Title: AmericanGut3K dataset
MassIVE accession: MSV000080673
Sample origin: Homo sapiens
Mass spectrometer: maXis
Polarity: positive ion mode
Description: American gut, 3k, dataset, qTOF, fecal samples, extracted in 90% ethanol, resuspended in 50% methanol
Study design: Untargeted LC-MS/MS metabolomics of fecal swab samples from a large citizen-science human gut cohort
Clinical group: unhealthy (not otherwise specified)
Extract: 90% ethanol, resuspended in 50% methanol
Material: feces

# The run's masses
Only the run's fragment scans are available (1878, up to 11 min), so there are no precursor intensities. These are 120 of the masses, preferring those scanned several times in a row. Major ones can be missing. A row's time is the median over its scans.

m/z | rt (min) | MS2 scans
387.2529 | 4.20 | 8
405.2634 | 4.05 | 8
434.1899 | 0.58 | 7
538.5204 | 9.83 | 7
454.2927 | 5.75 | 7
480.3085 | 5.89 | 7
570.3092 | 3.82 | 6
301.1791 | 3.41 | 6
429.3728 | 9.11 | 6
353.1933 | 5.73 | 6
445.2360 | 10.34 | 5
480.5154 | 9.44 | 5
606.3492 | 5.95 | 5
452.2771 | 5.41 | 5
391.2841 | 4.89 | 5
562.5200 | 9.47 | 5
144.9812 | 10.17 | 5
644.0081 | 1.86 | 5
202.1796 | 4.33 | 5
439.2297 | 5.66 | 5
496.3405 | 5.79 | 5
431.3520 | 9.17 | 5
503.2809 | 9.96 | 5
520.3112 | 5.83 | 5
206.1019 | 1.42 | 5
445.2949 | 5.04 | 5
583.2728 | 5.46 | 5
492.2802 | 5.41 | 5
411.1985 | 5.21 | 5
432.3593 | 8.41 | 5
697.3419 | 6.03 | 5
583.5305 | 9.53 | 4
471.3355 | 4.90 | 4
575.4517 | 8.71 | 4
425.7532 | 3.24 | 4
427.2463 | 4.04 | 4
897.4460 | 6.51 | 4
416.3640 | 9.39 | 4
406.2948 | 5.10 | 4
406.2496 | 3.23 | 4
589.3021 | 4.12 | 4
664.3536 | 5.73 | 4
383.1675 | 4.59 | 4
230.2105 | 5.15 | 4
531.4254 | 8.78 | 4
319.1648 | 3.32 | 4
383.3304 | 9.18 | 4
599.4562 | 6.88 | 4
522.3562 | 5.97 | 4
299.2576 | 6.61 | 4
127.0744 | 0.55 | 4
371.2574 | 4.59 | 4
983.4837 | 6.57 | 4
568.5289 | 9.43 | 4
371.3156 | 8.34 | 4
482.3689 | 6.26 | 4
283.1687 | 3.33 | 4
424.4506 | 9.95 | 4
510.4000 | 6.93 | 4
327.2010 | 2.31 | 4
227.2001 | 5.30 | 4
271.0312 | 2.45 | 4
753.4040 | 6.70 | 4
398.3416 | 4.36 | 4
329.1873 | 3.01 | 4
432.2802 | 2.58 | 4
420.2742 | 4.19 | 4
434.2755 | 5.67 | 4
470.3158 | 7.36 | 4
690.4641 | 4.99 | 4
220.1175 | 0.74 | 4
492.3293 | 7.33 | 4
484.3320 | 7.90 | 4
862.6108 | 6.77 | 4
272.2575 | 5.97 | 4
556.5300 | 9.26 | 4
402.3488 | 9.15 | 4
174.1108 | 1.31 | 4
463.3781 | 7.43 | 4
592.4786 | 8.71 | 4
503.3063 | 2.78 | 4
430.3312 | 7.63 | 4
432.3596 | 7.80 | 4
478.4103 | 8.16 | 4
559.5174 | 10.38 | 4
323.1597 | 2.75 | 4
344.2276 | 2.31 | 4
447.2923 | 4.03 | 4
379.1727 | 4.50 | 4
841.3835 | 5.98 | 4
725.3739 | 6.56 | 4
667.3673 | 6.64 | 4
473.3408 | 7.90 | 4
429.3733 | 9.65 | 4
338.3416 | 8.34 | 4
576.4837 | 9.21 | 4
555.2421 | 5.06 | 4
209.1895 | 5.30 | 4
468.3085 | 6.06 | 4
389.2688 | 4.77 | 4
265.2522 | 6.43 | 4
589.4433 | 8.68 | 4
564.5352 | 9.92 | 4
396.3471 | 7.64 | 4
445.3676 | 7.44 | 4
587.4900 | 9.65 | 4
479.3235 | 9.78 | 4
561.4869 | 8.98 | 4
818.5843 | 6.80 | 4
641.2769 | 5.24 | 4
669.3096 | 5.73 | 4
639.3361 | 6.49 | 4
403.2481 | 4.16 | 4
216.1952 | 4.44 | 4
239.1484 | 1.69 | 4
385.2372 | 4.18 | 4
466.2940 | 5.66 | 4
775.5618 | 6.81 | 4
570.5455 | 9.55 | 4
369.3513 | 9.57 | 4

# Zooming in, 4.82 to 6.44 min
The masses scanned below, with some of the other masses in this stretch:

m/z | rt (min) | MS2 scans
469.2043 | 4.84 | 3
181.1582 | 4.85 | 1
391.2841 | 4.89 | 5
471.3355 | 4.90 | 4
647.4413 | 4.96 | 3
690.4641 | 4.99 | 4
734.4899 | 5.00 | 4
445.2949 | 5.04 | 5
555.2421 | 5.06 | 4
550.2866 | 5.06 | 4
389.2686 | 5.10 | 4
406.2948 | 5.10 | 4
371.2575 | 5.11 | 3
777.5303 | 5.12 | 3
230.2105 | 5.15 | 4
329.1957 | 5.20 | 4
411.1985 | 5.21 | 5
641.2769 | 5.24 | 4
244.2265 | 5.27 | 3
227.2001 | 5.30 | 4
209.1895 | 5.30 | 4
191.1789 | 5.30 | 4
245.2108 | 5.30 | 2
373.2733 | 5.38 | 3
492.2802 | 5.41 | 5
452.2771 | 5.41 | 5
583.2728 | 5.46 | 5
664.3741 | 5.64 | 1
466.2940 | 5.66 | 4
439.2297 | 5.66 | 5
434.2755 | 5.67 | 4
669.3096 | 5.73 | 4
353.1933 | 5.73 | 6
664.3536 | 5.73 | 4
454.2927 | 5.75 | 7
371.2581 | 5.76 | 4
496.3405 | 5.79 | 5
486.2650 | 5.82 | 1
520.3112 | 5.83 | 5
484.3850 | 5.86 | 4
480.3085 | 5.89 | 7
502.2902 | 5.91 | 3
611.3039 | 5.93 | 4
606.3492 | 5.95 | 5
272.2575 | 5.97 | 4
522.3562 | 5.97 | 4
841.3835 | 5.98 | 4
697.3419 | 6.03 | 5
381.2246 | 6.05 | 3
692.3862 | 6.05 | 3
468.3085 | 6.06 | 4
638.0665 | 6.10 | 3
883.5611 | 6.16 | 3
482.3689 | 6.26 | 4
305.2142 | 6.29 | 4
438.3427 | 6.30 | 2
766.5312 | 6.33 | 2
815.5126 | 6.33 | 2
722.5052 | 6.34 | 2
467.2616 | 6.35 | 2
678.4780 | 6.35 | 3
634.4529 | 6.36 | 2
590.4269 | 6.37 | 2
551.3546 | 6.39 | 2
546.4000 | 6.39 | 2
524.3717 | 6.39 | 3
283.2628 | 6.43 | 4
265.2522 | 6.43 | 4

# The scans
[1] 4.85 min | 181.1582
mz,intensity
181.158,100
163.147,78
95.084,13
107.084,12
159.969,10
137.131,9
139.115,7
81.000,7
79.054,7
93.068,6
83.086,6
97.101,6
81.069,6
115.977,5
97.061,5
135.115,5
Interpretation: Ion formula C12H21O+; adduct and structure open.
Peaks:
  79.054 = C6H7+ loss of C6H14O
  81.069 = C6H9+ loss of C6H12O
  83.086 = C6H11+ loss of C6H10O
  93.068 = C7H9+ loss of C5H12O
  95.084 = C7H11+ loss of C5H10O
  97.101 = C7H13+ loss of C5H8O
  107.084 = C8H11+ loss of C4H10O
  163.147 = C12H19+ loss of H2O
  181.158 = precursor

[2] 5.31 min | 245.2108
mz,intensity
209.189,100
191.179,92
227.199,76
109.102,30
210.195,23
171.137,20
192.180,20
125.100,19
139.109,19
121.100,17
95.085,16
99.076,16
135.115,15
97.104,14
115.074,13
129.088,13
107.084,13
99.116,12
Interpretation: Ion formula C14H29O3+; adduct and structure open. This ion alone may not settle the call.
Peaks:
  95.085 = C7H11+
  99.116 = C7H15+ loss of C7H14O3
  115.074 = C6H11O2+ loss of C8H18O
  121.100 = C9H13+
  171.137 = C10H19O2+ loss of C4H10O
  191.179 = C14H23+ loss of 3 H2O
  209.189 = C14H25O+ loss of 2 H2O
  227.199 = C14H27O2+ loss of H2O

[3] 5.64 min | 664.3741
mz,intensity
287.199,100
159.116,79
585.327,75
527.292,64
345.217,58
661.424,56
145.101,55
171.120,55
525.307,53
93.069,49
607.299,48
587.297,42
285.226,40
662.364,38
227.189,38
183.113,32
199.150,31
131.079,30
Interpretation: Fragments with one fitting formula: 159.116 C12H15+, 93.069 C7H9+.

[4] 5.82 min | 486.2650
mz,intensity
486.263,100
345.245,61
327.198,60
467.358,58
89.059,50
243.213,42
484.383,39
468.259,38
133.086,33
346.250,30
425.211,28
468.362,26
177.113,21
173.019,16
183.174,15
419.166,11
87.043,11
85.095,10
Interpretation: Neutral losses: C2H8NO4P to 345.245. Fragments with one fitting formula: 133.086 C6H13O3+, 89.059 C4H9O2+, 87.043 C4H7O2+. Possible markers: 133.086 (polyethylene glycol unit), 89.059 (polyethylene glycol unit).

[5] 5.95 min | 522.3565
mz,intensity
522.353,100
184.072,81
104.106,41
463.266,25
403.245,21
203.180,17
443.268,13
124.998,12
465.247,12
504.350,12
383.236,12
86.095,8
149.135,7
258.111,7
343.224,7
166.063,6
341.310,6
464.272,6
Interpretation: lysophosphatidylcholine; LPC 18:1; C26H52NO7P; [M+H]+.
Peaks:
  86.095 = C5H12N+
  104.106 = C5H14NO+
  124.998 = C2H6O4P+
  166.063 = C5H13NO3P+
  184.072 = C5H15NO4P+
  343.224 = C15H36O6P+ loss of C11H17NO
  522.353 = precursor

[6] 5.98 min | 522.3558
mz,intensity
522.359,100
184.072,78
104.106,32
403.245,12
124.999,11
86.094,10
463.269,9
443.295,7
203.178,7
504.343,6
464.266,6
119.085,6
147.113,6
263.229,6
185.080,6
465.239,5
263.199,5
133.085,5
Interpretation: Level 3: LPC 18:1 | C26H52NO7P | [M+H]+. Double-bond position and branching are not determined.
Peaks:
  104.106 = C5H14NO+
  119.085 = C9H11+
  124.999 = C2H6O4P+
  184.072 = C5H15NO4P+
  185.080 = C9H13O4+
  203.178 = C15H23+
  263.199 = C17H27O2+
  504.343 = C26H51NO6P+ loss of H2O

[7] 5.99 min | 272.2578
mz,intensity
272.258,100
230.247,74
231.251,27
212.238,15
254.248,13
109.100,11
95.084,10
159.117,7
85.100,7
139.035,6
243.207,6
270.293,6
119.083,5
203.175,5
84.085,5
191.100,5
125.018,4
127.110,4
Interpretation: Ion formula C16H34NO2+; adduct and structure open.
Peaks:
  85.100 = C6H13+ loss of C10H21NO2
  109.100 = C8H13+
  230.247 = C14H32NO+ loss of C2H2O
  272.258 = precursor

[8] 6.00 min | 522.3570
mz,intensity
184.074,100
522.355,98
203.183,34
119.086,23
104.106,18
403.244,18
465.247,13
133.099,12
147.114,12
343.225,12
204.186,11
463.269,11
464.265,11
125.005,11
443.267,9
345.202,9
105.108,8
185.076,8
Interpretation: Level 3: LPC 18:1 | C26H52NO7P | [M+H]+.
Peaks:
  104.106 = C5H14NO+
  119.086 = C9H11+
  345.202 = C14H34O7P+ loss of C12H19N
  522.355 = precursor

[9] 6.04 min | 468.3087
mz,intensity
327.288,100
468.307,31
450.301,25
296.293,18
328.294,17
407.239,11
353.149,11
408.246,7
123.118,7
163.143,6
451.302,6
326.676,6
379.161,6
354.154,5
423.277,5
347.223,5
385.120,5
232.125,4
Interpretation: LPE 17:0, C22H46NO7P, [M+H]+; lysophosphatidylethanolamine by its class-specific fragments.
Peaks:
  296.293 = C19H38NO+ loss of C3H9O6P
  327.288 = C20H39O3+ loss of C2H8NO4P
  468.307 = precursor

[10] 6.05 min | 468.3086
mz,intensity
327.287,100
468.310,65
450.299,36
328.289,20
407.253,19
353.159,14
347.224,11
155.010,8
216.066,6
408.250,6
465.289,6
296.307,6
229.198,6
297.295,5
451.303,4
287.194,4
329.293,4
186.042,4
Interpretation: lysophosphatidylethanolamine; LPE 17:0; C22H46NO7P; [M+H]+.
Peaks:
  155.010 = C3H8O5P+
  327.287 = C20H39O3+ loss of C2H8NO4P
  407.253 = C20H40O6P+ loss of C2H7NO
  408.250 = C19H39NO6P+ loss of C3H8O
  468.310 = precursor

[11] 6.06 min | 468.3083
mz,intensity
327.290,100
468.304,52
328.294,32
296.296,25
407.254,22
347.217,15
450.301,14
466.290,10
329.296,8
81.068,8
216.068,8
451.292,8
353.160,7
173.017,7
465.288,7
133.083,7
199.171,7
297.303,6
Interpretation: Level 3: LPE 17:0 | C22H46NO7P | [M+H]+.
Peaks:
  407.254 = C20H40O6P+ loss of C2H7NO
  468.304 = precursor

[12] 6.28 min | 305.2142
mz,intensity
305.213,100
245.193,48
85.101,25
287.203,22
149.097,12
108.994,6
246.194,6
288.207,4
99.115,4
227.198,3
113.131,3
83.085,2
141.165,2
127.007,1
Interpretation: Neutral losses: H2O to 287.203, C2H4O2 to 245.193. Tentative formulas, best first: C16H33O3S+ 0.67. If right, neutral C16H32O3S, [M+H]+. Under C16H33O3S+: fragment formulas: 287.203 C16H31O2S+, 245.193 C14H29OS+, 113.131 C8H17+, 108.994 C2H5O3S+, 99.115 C7H15+, 85.101 C6H13+, 83.085 C6H11+.

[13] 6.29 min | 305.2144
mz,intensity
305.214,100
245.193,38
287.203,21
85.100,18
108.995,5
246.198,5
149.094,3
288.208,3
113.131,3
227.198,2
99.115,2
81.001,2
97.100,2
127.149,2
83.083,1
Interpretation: Ion C16H33O3S+, likely [M+H]+ of C16H32O3S; structure open.
Structure candidates for C16H32O3S [M+H]+, most likely first:
  2-tetradecylsulfinylacetic acid, CCCCCCCCCCCCCCS(=O)CC(=O)O (21%)
  not listed (79%)
Peaks:
  81.001 = CH5O2S+
  85.100 = C6H13+
  97.100 = C7H13+
  108.995 = C2H5O3S+ loss of C14H28
  113.131 = C8H17+ loss of C8H16O3S
  245.193 = C14H29OS+ loss of C2H4O2
  287.203 = C16H31O2S+ loss of H2O
  305.214 = precursor

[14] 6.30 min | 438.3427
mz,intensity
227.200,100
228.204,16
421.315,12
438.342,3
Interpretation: [M+NH4]+ of C22H44O7; probably CCCCCCCCCCCC(=O)OCCOCCOCCOCCOCCO or a near isomer. Likely class: Fatty Acyls.
Peaks:
  227.200 = C14H27O2+
  421.315 = C22H45O7+ loss of NH3
  438.342 = precursor

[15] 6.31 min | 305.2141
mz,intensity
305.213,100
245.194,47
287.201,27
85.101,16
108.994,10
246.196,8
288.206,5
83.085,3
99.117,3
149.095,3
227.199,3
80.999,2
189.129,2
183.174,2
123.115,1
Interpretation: Neutral losses: H2O to 287.201. Fragments with one fitting formula: 85.101 C6H13+, 83.085 C6H11+.

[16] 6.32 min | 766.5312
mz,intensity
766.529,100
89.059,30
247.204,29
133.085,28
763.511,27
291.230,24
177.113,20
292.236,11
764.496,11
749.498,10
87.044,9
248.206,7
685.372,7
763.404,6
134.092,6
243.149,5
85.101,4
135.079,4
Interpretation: Tentative composition C39H76NO13+. A better scan would help confirm this.
Peaks:
  85.101 = C6H13+
  87.044 = C4H7O2+
  89.059 = C4H9O2+
  133.085 = C6H13O3+
  135.079 = C9H11O+
  177.113 = C11H15NO+•
  247.204 = C17H27O+
  291.230 = C19H31O2+
  749.498 = C39H73O13+ loss of NH3
  766.529 = precursor

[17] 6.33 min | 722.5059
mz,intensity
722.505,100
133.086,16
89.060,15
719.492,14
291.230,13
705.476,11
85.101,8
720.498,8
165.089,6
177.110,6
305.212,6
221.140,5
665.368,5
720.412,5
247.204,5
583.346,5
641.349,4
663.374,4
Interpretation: Neutral losses: NH3 to 705.476. Fragments with one fitting formula: 133.086 C6H13O3+, 85.101 C6H13+. Possible markers: 133.086 (polyethylene glycol unit).

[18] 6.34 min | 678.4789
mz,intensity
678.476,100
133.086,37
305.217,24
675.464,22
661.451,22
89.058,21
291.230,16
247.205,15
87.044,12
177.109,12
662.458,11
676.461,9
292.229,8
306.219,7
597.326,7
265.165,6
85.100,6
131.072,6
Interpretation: Tentative composition C35H68NO11+.

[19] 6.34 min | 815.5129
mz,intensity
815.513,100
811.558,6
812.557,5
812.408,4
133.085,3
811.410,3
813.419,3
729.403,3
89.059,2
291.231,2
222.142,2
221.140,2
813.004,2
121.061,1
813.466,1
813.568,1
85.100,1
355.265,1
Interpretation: Fragments with one fitting formula: 89.059 C4H9O2+, 85.100 C6H13+. Possible markers: 89.059 (polyethylene glycol unit).

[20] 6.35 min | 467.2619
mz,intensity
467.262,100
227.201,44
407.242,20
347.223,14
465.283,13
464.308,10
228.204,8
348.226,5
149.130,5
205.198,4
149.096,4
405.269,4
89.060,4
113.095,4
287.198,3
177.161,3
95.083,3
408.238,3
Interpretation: Fragments with one fitting formula: 89.060 C4H9O2+.

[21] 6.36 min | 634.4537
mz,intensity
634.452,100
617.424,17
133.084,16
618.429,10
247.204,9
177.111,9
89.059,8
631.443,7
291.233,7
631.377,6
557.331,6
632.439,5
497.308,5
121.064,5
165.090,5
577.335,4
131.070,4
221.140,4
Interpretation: Ion formula C33H64NO10+; adduct and structure open.
Peaks:
  89.059 = C4H9O2+
  121.064 = C8H9O+
  131.070 = C6H11O3+
  133.084 = C6H13O3+
  165.090 = C10H13O2+
  177.111 = C8H17O4+
  221.140 = C13H19NO2+•
  247.204 = C17H27O+
  617.424 = C33H61O10+ loss of NH3
  634.452 = precursor

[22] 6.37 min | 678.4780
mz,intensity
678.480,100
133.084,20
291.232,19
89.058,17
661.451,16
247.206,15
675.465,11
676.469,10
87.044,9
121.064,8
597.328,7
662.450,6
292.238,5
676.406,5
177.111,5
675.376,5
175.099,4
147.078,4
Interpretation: Fragments with one fitting formula: 121.064 C8H9O+, 87.044 C4H7O2+.

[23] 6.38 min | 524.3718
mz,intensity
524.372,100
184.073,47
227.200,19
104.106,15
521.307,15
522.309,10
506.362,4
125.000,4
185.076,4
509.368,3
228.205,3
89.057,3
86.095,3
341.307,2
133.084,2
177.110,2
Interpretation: LPC 18:0, C26H54NO7P, [M+H]+; lysophosphatidylcholine by its class-specific fragments. The spectrum gives chain length, not branching or attachment site.
Peaks:
  86.095 = C5H12N+
  104.106 = C5H14NO+
  125.000 = C2H6O4P+
  184.073 = C5H15NO4P+
  227.200 = C14H27O2+
  524.372 = precursor

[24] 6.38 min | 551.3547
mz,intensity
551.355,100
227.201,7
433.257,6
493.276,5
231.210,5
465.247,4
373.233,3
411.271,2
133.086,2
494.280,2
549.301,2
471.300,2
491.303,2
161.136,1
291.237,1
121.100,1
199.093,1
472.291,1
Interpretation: Tentative composition C29H52NaO8+. This ion alone may not settle the call.

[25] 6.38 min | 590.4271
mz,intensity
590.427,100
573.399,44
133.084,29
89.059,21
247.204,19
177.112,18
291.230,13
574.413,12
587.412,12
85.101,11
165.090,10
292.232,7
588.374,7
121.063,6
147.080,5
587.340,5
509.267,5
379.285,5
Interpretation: Neutral losses: NH3 to 573.399. Fragments with one fitting formula: 165.090 C10H13O2+, 89.059 C4H9O2+, 85.101 C6H13+. Possible markers: 89.059 (polyethylene glycol unit).

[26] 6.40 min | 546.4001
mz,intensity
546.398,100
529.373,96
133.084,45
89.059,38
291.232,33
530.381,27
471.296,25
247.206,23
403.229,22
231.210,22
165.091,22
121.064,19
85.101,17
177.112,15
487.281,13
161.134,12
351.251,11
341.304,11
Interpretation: Ion C29H56NO8+, likely [M+NH4]+ of C29H52O8; structure open. A better scan would help confirm this.
Structure candidates for C29H52O8 [M+NH4]+, most likely first:
  CCCCCCCCCc1ccc(OCCOCCOCCOCCOCCOCCOCCO)cc1 (37%)
  CC(C)CCCCCCc1ccc(OCCOCCOCCOCCOCCOCCOCCO)cc1 (7%)
  CCCCCCCCCc1ccccc1OCCOCCOCCOCCOCCOCCOCCO (4%)
  not listed (52%)
Peaks:
  85.101 = C6H13+
  121.064 = C8H9O+
  165.091 = C10H13O2+
  231.210 = C17H27+
  341.304 = C21H41O3+
  403.229 = C20H35O8+ loss of C9H21N
  529.373 = C29H53O8+ loss of NH3
  546.398 = precursor

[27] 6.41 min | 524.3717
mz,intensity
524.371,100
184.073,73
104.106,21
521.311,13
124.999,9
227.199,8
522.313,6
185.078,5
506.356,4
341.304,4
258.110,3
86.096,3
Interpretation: [M+H]+ of LPC 18:0, C26H54NO7P (rule-based lipid annotation). Branching and the place of the chain on the backbone are not determined.
Peaks:
  104.106 = C5H14NO+
  124.999 = C2H6O4P+
  184.073 = C5H15NO4P+
  227.199 = C14H27O2+
  341.304 = C21H41O3+ loss of C5H14NO4P
  506.356 = C26H53NO6P+ loss of H2O
  524.371 = precursor

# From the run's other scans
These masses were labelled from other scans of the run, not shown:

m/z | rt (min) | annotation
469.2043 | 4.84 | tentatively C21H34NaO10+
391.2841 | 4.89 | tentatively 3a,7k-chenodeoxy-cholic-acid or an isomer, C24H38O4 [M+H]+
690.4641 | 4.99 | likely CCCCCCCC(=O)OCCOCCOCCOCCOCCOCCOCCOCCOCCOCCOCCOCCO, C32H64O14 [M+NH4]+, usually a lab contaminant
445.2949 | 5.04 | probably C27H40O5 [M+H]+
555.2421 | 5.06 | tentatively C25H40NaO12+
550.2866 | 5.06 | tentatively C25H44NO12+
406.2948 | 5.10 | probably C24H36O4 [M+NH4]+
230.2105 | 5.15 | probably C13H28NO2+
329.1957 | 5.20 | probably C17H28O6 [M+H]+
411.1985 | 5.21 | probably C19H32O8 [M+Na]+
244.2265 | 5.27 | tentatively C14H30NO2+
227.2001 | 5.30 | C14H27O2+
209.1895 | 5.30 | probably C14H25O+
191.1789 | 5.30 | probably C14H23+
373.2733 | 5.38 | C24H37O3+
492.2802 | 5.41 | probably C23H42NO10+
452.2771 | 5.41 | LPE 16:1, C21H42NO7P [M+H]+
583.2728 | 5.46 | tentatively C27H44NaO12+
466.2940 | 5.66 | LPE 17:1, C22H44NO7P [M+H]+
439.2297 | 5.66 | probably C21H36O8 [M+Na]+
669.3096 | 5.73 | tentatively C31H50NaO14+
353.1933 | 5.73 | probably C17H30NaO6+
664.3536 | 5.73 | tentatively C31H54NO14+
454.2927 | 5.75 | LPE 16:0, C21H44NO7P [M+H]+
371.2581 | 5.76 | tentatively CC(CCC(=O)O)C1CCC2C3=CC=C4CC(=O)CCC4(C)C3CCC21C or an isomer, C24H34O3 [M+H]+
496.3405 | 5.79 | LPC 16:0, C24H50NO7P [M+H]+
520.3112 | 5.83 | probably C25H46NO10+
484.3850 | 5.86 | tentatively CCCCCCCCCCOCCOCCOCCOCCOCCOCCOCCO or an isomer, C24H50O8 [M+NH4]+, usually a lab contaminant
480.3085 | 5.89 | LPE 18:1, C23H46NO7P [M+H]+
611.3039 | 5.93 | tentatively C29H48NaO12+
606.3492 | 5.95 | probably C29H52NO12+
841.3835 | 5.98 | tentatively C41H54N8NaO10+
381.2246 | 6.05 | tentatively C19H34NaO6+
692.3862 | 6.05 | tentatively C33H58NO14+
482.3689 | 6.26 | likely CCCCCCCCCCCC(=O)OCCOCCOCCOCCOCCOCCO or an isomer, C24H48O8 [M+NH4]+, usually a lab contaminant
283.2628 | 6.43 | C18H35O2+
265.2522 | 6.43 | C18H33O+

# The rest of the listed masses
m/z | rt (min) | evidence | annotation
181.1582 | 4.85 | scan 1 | C12H21O+
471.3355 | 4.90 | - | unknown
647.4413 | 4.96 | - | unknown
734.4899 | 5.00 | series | likely an ethoxylated polymer, one of a series 44.026 Da apart in neutral mass
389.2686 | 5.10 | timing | probably [M+H]+ of the molecule that gives 406.2948 (C24H36O4)
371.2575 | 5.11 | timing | probably [M+H-H2O]+ of the molecule that gives 406.2948 (C24H36O4)
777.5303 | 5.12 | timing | probably [2M+H]+ of the molecule that gives 406.2948 (C24H36O4)
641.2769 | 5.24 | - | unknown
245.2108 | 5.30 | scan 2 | probably C14H29O3+
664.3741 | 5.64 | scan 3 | unknown
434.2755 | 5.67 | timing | probably [M+NH4]+ of the molecule that gives 439.2297 (C21H36O8)
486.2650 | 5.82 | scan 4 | unknown
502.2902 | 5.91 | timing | probably [M+Na]+ of the molecule that gives 480.3085 (LPE 18:1)
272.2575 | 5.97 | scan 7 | C16H34NO2+
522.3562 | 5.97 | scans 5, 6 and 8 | LPC 18:1, C26H52NO7P [M+H]+
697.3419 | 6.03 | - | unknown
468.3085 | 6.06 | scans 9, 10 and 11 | LPE 17:0, C22H46NO7P [M+H]+
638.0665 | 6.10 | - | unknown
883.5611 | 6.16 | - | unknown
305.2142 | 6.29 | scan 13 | probably C16H32O3S [M+H]+
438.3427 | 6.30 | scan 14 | likely CCCCCCCCCCCC(=O)OCCOCCOCCOCCOCCO or an isomer, C22H44O7 [M+NH4]+, usually a lab contaminant
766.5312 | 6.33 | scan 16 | tentatively C39H76NO13+, in a PEG-type series, so probably a contaminant
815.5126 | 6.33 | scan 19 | unknown
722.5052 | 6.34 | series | likely an ethoxylated polymer, one of a series 44.026 Da apart in neutral mass
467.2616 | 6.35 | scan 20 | unknown
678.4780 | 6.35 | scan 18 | tentatively C35H68NO11+, in a PEG-type series, so probably a contaminant
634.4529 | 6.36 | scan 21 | C33H64NO10+, in a PEG-type series, so probably a contaminant
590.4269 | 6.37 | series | likely an ethoxylated polymer, one of a series 44.026 Da apart in neutral mass
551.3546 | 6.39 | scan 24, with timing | probably [M+Na]+ of the molecule that gives 546.4000 (C29H52O8), in a PEG-type series, so probably a contaminant
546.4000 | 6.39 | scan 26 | probably C29H52O8 [M+NH4]+, in a PEG-type series, so probably a contaminant
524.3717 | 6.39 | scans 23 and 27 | LPC 18:0, C26H54NO7P [M+H]+

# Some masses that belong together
- At 5.10 min, 4 masses probably come from one molecule, C24H36O4: 406.2948 [M+NH4]+, 389.2686 [M+H]+, 371.2575 [M+H-H2O]+ and 777.5303 [2M+H]+.
- At 5.66 min, 2 masses probably come from one molecule, C21H36O8: 439.2297 [M+Na]+ and 434.2755 [M+NH4]+.
- At 5.89 min, 2 masses probably come from one molecule, LPE 18:1 (C23H46NO7P): 480.3085 [M+H]+ and 502.2902 [M+Na]+.
- At 6.39 min, 2 masses probably come from one molecule, C29H52O8, in a PEG-type series, so probably a contaminant: 546.4000 [M+NH4]+ and 551.3546 [M+Na]+.